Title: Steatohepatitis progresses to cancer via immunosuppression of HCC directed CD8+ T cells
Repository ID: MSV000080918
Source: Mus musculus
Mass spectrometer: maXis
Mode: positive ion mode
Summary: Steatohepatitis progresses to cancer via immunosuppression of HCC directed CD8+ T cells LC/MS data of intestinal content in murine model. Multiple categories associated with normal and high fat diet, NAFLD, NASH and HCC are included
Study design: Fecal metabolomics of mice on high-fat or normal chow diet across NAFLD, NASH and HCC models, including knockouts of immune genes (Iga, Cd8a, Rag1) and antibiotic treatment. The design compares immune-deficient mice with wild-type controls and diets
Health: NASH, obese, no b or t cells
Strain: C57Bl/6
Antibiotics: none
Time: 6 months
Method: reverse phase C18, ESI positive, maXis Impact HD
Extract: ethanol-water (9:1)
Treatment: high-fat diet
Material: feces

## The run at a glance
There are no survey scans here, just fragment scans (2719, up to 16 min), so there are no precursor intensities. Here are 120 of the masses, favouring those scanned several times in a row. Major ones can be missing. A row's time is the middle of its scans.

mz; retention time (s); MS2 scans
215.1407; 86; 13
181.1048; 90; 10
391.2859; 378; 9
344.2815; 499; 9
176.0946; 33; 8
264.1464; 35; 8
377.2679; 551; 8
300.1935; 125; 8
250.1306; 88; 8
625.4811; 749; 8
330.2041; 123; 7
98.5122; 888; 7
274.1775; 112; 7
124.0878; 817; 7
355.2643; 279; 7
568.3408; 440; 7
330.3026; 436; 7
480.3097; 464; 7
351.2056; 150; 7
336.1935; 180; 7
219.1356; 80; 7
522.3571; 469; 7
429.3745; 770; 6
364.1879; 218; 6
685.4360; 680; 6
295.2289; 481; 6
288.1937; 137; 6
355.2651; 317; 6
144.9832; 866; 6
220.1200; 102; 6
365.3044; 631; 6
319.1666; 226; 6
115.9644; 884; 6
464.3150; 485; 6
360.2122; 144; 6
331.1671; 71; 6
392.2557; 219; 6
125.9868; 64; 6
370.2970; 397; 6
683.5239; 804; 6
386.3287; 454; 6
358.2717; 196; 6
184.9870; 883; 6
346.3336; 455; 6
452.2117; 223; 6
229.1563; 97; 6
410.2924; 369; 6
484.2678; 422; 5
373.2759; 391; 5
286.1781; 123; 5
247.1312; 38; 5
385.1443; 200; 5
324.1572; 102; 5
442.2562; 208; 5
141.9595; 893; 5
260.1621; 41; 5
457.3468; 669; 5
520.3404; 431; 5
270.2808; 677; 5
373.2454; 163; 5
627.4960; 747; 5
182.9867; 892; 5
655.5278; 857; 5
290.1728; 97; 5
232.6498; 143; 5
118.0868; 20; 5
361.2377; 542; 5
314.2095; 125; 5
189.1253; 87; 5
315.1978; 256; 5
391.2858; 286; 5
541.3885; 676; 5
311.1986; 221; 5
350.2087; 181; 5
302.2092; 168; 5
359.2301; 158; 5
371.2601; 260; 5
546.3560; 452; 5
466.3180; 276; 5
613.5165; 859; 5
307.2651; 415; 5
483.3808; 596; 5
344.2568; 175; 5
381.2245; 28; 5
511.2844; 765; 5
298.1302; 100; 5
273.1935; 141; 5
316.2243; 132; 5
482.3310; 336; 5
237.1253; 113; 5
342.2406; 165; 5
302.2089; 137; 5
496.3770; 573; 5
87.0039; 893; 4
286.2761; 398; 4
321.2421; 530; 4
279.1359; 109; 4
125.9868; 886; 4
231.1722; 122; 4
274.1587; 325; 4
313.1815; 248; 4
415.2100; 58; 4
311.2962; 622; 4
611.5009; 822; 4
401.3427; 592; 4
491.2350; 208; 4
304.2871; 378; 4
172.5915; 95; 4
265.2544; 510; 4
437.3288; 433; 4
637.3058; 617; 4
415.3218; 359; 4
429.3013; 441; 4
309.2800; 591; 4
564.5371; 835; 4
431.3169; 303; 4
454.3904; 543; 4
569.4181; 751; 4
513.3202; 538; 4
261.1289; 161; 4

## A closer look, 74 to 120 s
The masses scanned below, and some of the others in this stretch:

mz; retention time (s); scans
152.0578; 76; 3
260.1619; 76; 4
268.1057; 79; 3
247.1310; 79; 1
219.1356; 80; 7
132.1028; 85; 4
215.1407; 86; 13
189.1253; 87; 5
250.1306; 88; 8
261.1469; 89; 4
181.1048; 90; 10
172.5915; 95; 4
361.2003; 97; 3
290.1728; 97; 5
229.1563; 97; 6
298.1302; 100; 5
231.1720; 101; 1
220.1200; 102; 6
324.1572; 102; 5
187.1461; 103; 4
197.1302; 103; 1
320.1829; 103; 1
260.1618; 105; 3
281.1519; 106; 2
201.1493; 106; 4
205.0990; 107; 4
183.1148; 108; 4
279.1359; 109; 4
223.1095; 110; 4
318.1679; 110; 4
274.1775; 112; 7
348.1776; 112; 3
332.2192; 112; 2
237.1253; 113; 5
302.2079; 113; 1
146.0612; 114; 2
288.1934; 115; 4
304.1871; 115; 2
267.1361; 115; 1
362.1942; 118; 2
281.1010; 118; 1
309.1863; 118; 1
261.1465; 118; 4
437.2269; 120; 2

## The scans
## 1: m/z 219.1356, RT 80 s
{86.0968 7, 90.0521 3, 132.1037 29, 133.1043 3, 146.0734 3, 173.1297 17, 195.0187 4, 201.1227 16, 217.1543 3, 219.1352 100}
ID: Tentatively Serylleucine, CC(C)CC(NC(=O)C(N)CO)C(=O)O or a related isomer (C9H18N2O4, [M+H]+). Estimated probability 0.58. Class: Carboxylic acids and derivatives.
Ranked candidates for C9H18N2O4 [M+H]+:
  Serylleucine, CC(C)CC(NC(=O)C(N)CO)C(=O)O: 22%
  CC(C)CC(NC(=O)C(O)CN)C(=O)O: 3%
  other: 75%
Fragment ions:
  m/z 86.0968 C5H12N+
  m/z 132.1037 C6H14NO2+
  m/z 173.1297 C8H17N2O2+
  m/z 201.1227 C9H17N2O3+
  m/z 219.1352 C9H19N2O4+ precursor

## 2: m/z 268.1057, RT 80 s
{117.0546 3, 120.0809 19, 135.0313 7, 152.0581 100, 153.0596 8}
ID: Tentatively 2'-Deoxyguanosine, N=c1nc(O)c2ncn(C3CC(O)C(CO)O3)c2[nH]1 (C10H13N5O4, [M+H]+). Estimated probability 0.58. Class: Purine nucleosides.
Ranked candidates for C10H13N5O4 [M+H]+:
  2'-Deoxyguanosine, N=c1nc(O)c2ncn(C3CC(O)C(CO)O3)c2[nH]1: 58%
  Nc1nc(=O)c2ncn(C3OC(CO)CC3O)c2[nH]1: 4%
  other: 38%
Fragment ions:
  m/z 120.0809 C8H10N+
  m/z 135.0313 C5H3N4O+
  m/z 152.0581 C5H6N5O+

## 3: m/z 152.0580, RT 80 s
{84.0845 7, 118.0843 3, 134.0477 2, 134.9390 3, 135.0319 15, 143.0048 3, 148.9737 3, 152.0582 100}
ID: Tentative composition C5H6N5O+. Possibly formed in the source.

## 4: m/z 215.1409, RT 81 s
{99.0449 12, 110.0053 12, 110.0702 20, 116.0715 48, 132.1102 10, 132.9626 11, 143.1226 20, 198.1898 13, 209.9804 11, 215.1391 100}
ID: Ion formula C10H19N2O3+; adduct and structure open. This scan alone may not settle the call.

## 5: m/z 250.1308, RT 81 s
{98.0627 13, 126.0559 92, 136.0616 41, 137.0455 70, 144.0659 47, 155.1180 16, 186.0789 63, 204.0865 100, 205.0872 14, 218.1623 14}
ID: Tentatively CCOC1OC(CO)C(O)C(O)C1NC(C)=O (C10H19NO6, [M+H]+). Estimated probability 0.57. Class: Organooxygen compounds. This scan alone may not settle the call.
Ranked candidates for C10H19NO6 [M+H]+:
  CCOC1OC(CO)C(O)C(O)C1NC(C)=O: 57%
  other: 43%
Fragment ions:
  m/z 126.0559 C6H8NO2+
  m/z 136.0616 C4H10NO4+
  m/z 137.0455 C4H9O5+
  m/z 144.0659 C6H10NO3+
  m/z 186.0789 C8H12NO4+
  m/z 204.0865 C8H14NO5+

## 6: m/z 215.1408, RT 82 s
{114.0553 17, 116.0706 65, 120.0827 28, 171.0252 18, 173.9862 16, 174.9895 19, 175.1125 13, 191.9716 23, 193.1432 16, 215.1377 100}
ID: Ion formula C10H19N2O3+; adduct and structure open. This scan alone may not settle the call.

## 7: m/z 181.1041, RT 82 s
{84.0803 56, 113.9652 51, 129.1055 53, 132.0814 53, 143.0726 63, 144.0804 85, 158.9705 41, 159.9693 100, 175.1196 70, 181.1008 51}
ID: Fragments with one fitting formula: 84.0803 C5H10N+. Possible markers: 84.0803 (lysine or pipecolate immonium).

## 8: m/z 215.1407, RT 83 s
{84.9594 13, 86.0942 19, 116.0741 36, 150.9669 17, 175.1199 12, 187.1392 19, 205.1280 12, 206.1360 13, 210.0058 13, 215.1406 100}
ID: Tentative composition C10H19N2O3+. This scan alone may not settle the call. Some main peaks are unassigned, so the spectrum may be mixed.

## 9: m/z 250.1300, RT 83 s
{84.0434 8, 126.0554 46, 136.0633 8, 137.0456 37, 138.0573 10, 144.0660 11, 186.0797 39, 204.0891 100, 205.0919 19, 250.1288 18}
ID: Tentatively CCOC1OC(CO)C(O)C(O)C1NC(C)=O (C10H19NO6, [M+H]+). Estimated probability 0.59.
Ranked candidates for C10H19NO6 [M+H]+:
  CCOC1OC(CO)C(O)C(O)C1NC(C)=O: 59%
  other: 41%
Fragment ions:
  m/z 84.0434 C4H6NO+
  m/z 126.0554 C6H8NO2+
  m/z 137.0456 C4H9O5+
  m/z 138.0573 C7H8NO2+
  m/z 144.0660 C6H10NO3+
  m/z 204.0891 C8H14NO5+
  m/z 250.1288 C10H20NO6+ precursor

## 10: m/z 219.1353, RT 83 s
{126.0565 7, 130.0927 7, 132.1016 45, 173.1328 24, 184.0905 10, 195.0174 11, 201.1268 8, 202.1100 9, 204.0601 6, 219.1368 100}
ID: [M+H]+ of C9H18N2O4; probably Serylleucine, CC(C)CC(NC(=O)C(N)CO)C(=O)O or a near isomer.

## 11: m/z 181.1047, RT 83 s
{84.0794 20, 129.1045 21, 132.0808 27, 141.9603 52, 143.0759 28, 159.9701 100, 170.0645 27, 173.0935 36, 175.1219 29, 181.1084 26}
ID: Fragments with one fitting formula: 84.0794 C5H10N+. Possible markers: 84.0794 (lysine or pipecolate immonium).

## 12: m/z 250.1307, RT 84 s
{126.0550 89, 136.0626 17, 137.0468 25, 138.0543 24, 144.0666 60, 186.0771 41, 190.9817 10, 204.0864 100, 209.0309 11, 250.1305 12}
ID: Tentatively CCOC1OC(CO)C(O)C(O)C1NC(C)=O (C10H19NO6, [M+H]+). Estimated probability 0.58.
Ranked candidates for C10H19NO6 [M+H]+:
  CCOC1OC(CO)C(O)C(O)C1NC(C)=O: 58%
  other: 42%
Fragment ions:
  m/z 126.0550 C6H8NO2+
  m/z 136.0626 C4H10NO4+
  m/z 137.0468 C4H9O5+
  m/z 138.0543 C7H8NO2+
  m/z 144.0666 C6H10NO3+
  m/z 186.0771 C8H12NO4+
  m/z 204.0864 C8H14NO5+
  m/z 250.1305 C10H20NO6+ precursor

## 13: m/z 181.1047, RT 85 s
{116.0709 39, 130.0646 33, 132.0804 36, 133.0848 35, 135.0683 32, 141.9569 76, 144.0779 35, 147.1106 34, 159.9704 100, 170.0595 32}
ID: Not annotated.

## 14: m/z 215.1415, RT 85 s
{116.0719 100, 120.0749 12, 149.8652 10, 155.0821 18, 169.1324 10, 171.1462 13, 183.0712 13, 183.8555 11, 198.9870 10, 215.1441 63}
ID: Fragments with one fitting formula: 116.0719 C5H10NO2+. Ranked ion formulas (unconfirmed): C10H19N2O3+, score 0.11.

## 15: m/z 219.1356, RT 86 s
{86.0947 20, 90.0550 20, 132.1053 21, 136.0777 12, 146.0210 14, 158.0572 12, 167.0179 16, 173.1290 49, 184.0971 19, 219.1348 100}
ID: Tentative composition C9H19N2O4+.

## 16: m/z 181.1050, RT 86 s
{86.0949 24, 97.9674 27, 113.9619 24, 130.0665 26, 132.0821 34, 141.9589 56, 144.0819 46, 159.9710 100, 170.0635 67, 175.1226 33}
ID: Fragments with one fitting formula: 86.0949 C5H12N+. Possible markers: 86.0949 (leucine or isoleucine immonium).

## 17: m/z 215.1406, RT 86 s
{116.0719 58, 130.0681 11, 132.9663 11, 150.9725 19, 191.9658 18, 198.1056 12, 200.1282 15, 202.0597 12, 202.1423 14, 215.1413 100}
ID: Tentative composition C10H19N2O3+. This scan alone may not settle the call.

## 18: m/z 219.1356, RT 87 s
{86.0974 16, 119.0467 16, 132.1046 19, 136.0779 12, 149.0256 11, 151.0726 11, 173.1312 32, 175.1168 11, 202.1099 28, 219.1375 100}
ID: Tentative composition C9H19N2O4+.

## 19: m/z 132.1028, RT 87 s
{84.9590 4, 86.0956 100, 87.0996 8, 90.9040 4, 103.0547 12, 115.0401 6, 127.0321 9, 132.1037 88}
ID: Tentatively Leucine, CC(C)CC(N)C(=O)O or a related isomer (C6H13NO2, [M+H]+). This scan alone may not settle the call. Estimated probability 0.54.
Fragment ions:
  m/z 86.0956 C5H12N+
  m/z 132.1037 C6H14NO2+ precursor

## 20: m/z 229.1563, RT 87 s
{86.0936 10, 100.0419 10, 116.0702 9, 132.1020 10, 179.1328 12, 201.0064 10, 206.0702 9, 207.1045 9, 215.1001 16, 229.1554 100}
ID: Tentative composition C11H21N2O3+. This scan alone may not settle the call.

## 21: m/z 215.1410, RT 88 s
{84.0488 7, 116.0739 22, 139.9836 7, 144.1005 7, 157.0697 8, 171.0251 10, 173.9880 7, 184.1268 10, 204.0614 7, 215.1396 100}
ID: Tentative composition C10H19N2O3+. This scan alone may not settle the call.

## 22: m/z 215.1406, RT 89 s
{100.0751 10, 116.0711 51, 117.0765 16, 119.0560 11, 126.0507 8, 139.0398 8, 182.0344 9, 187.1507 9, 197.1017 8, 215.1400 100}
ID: Ion formula C10H19N2O3+; adduct and structure open. This scan alone may not settle the call.

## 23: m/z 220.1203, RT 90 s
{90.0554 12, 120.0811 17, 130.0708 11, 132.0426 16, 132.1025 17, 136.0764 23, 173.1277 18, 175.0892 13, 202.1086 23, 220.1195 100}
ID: Ion formula C9H18NO5+; adduct and structure open. This scan alone may not settle the call.

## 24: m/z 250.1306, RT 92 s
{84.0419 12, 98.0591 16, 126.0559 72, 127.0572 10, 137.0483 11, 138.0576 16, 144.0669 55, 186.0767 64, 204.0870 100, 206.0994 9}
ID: Tentatively CCOC1OC(CO)C(O)C(O)C1NC(C)=O (C10H19NO6, [M+H]+). Estimated probability 0.59.
Ranked candidates for C10H19NO6 [M+H]+:
  CCOC1OC(CO)C(O)C(O)C1NC(C)=O: 59%
  other: 41%
Fragment ions:
  m/z 98.0591 C5H8NO+
  m/z 126.0559 C6H8NO2+
  m/z 144.0669 C6H10NO3+
  m/z 186.0767 C8H12NO4+
  m/z 204.0870 C8H14NO5+

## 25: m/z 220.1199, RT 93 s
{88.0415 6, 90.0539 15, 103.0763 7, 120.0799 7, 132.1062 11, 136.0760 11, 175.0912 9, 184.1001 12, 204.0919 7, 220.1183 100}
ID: Ion formula C9H18NO5+; adduct and structure open. This scan alone may not settle the call.

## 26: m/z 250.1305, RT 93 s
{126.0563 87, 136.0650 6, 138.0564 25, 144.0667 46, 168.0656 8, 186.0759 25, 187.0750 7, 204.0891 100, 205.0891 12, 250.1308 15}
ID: Tentatively CCOC1OC(CO)C(O)C(O)C1NC(C)=O (C10H19NO6, [M+H]+). Estimated probability 0.60.
Ranked candidates for C10H19NO6 [M+H]+:
  CCOC1OC(CO)C(O)C(O)C1NC(C)=O: 60%
  other: 40%
Fragment ions:
  m/z 126.0563 C6H8NO2+
  m/z 138.0564 C7H8NO2+
  m/z 144.0667 C6H10NO3+
  m/z 168.0656 C8H10NO3+
  m/z 186.0759 C8H12NO4+
  m/z 204.0891 C8H14NO5+
  m/z 250.1308 C10H20NO6+ precursor

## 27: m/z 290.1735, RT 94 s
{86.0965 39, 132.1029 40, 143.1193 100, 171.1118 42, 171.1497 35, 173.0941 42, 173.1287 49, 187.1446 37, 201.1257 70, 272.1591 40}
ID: Ranked ion formulas (unconfirmed): C12H24N3O5+, score 0.76. If right, neutral C12H23N3O5, [M+H]+. Assuming C12H24N3O5+: assigned ions: 272.1591 C12H22N3O4+, 201.1257 C9H17N2O3+, 187.1446 C9H19N2O2+, 173.1287 C8H17N2O2+, 173.0941 C7H13N2O3+, 171.1497 C9H19N2O+, 171.1118 C8H15N2O2+, 143.1193 C7H15N2O+, 132.1029 C6H14NO2+, 86.0965 C5H12N+.

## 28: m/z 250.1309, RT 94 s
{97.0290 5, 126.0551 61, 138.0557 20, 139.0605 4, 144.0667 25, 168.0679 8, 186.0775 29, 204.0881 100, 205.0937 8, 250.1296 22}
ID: Tentatively CCOC1OC(CO)C(O)C(O)C1NC(C)=O (C10H19NO6, [M+H]+). Estimated probability 0.61. Class: Organooxygen compounds.
Ranked candidates for C10H19NO6 [M+H]+:
  CCOC1OC(CO)C(O)C(O)C1NC(C)=O: 61%
  other: 39%
Fragment ions:
  m/z 97.0290 C5H5O2+
  m/z 126.0551 C6H8NO2+
  m/z 138.0557 C7H8NO2+
  m/z 144.0667 C6H10NO3+
  m/z 168.0679 C8H10NO3+
  m/z 186.0775 C8H12NO4+
  m/z 204.0881 C8H14NO5+
  m/z 250.1296 C10H20NO6+ precursor

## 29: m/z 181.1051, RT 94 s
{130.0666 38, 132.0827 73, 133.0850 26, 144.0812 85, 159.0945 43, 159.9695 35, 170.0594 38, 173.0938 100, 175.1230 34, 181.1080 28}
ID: Unassigned.

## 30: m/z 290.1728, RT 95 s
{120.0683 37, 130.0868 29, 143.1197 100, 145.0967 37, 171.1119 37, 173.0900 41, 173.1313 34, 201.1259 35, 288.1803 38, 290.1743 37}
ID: C12H24N3O5+; most likely C12H23N3O5 as [M+H]+. No structure assigned. This scan alone may not settle the call. Estimated probability 0.92.
Fragment ions:
  m/z 130.0868 C6H12NO2+
  m/z 143.1197 C7H15N2O+
  m/z 145.0967 C6H13N2O2+
  m/z 171.1119 C8H15N2O2+
  m/z 173.1313 C8H17N2O2+
  m/z 201.1259 C9H17N2O3+
  m/z 290.1743 C12H24N3O5+ precursor

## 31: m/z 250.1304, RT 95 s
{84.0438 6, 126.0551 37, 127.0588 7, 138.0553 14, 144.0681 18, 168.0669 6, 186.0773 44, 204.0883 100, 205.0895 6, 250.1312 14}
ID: Tentatively CCOC1OC(CO)C(O)C(O)C1NC(C)=O (C10H19NO6, [M+H]+). Estimated probability 0.62.
Ranked candidates for C10H19NO6 [M+H]+:
  CCOC1OC(CO)C(O)C(O)C1NC(C)=O: 62%
  other: 38%
Fragment ions:
  m/z 84.0438 C4H6NO+
  m/z 126.0551 C6H8NO2+
  m/z 138.0553 C7H8NO2+
  m/z 144.0681 C6H10NO3+
  m/z 168.0669 C8H10NO3+
  m/z 186.0773 C8H12NO4+
  m/z 204.0883 C8H14NO5+
  m/z 250.1312 C10H20NO6+ precursor

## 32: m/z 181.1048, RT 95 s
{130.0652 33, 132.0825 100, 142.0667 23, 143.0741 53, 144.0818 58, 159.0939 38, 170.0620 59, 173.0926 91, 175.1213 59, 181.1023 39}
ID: Not annotated.

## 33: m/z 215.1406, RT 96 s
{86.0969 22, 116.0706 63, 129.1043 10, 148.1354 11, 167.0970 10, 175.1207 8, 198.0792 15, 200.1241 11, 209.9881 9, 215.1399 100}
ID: C10H19N2O3+; most likely C10H18N2O3 as [M+H]+. No structure assigned. This scan alone may not settle the call. Estimated probability 0.90.
Fragment ions:
  m/z 86.0969 C5H12N+
  m/z 116.0706 C5H10NO2+
  m/z 129.1043 C6H13N2O+
  m/z 148.1354 C7H18NO2+
  m/z 215.1399 C10H19N2O3+ precursor

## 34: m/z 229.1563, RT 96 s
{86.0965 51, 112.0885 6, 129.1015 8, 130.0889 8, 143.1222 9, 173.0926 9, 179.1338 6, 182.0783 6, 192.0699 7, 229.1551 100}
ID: C11H21N2O3+; most likely C11H20N2O3 as [M+H]+. No structure assigned. This scan alone may not settle the call. Estimated probability 0.78.
Fragment ions:
  m/z 86.0965 C5H12N+
  m/z 129.1015 C6H13N2O+
  m/z 173.0926 C7H13N2O3+
  m/z 229.1551 C11H21N2O3+ precursor

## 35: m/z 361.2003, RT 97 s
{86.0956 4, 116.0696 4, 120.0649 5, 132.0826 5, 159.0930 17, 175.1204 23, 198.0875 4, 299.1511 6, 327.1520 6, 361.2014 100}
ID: C17H25N6O3+; most likely C17H24N6O3 as [M+H]+. No structure assigned. Estimated probability 0.75.
Ranked candidates for C17H24N6O3 [M+H]+:
  tryptophylarginine, NC(N)=NCCCC(NC(=O)C(N)Cc1c[nH]c2ccccc12)C(=O)O: 38%
  N=C(N)NCCCC(N)C(=O)NC(Cc1c[nH]c2ccccc12)C(=O)O: 11%
  NC(N)=NCCCC(N)C(=O)OC(=O)C(N)Cc1c[nH]c2ccccc12: 8%
  other: 43%
Fragment ions:
  m/z 86.0956 C5H12N+
  m/z 132.0826 C9H10N+
  m/z 159.0930 C10H11N2+
  m/z 175.1204 C6H15N4O2+
  m/z 198.0875 C8H12N3O3+
  m/z 299.1511 C16H19N4O2+
  m/z 361.2014 C17H25N6O3+ precursor

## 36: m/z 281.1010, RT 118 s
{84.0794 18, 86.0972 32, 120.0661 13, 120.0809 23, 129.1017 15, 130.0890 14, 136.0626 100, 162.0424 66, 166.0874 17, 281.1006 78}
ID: C10H13N6O4+; most likely C10H12N6O4 as [M+H]+. No structure assigned. Estimated probability 0.81.
Ranked candidates for C10H12N6O4 [M+H]+:
  3-hydroxy-2-(7H-purin-6-ylcarbamoylamino)butanoic acid, CC(O)C(NC(=O)Nc1ncnc2nc[nH]c12)C(=O)O: 31%
  5-(6-aminopurin-9-yl)-3,4-dihydroxyoxolane-2-carboxamide, NC(=O)C1OC(n2cnc3c(N)ncnc32)C(O)C1O: 4%
  Nc1ncnc2c1ncn2C1OC(NC=O)C(O)C1O: 3%
  other: 62%
Fragment ions:
  m/z 84.0794 C5H10N+
  m/z 120.0661 C4H10NO3+
  m/z 162.0424 C6H4N5O+
  m/z 281.1006 C10H13N6O4+ precursor

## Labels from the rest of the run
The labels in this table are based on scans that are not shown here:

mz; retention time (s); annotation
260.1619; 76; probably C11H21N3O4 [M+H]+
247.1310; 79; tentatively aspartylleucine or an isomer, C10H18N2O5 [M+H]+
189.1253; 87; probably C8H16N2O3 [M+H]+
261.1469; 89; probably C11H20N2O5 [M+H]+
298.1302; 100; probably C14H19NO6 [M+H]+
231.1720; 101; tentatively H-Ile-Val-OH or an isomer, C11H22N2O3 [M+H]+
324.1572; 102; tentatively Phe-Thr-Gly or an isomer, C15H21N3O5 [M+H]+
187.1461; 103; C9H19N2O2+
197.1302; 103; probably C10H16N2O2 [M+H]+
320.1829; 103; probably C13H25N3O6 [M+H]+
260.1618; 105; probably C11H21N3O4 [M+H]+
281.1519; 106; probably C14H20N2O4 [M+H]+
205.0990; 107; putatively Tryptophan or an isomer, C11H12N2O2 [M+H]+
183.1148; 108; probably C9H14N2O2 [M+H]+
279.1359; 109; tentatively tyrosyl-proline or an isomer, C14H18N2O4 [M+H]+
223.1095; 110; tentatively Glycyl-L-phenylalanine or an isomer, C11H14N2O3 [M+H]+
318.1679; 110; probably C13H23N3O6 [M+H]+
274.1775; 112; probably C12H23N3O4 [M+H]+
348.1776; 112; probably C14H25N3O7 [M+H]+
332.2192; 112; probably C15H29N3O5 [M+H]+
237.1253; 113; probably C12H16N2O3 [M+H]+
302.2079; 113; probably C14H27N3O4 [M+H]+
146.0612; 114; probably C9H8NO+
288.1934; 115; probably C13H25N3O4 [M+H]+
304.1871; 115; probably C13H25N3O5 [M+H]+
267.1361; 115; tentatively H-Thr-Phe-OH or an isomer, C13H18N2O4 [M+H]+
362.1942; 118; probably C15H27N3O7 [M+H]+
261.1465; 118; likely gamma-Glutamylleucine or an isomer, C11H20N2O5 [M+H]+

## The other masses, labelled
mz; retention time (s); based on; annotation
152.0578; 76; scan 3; tentatively C5H6N5O+
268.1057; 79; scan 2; tentatively 2'-Deoxyguanosine, C10H13N5O4 [M+H]+
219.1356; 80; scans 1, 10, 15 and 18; likely Serylleucine or an isomer, C9H18N2O4 [M+H]+
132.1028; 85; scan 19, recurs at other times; tentatively Leucine or an isomer, C6H13NO2 [M+H]+ (perhaps background, or a peak's tail)
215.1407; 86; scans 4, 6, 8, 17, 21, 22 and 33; probably C10H18N2O3 [M+H]+
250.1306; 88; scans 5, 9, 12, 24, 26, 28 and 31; tentatively CCOC1OC(CO)C(O)C(O)C1NC(C)=O, C10H19NO6 [M+H]+
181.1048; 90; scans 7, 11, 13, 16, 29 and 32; unassigned
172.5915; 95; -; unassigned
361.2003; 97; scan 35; probably C17H24N6O3 [M+H]+
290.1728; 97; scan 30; probably C12H23N3O5 [M+H]+
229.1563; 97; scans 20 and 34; probably C11H20N2O3 [M+H]+
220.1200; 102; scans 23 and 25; probably C9H18NO5+
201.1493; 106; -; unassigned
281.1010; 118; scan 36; probably C10H12N6O4 [M+H]+
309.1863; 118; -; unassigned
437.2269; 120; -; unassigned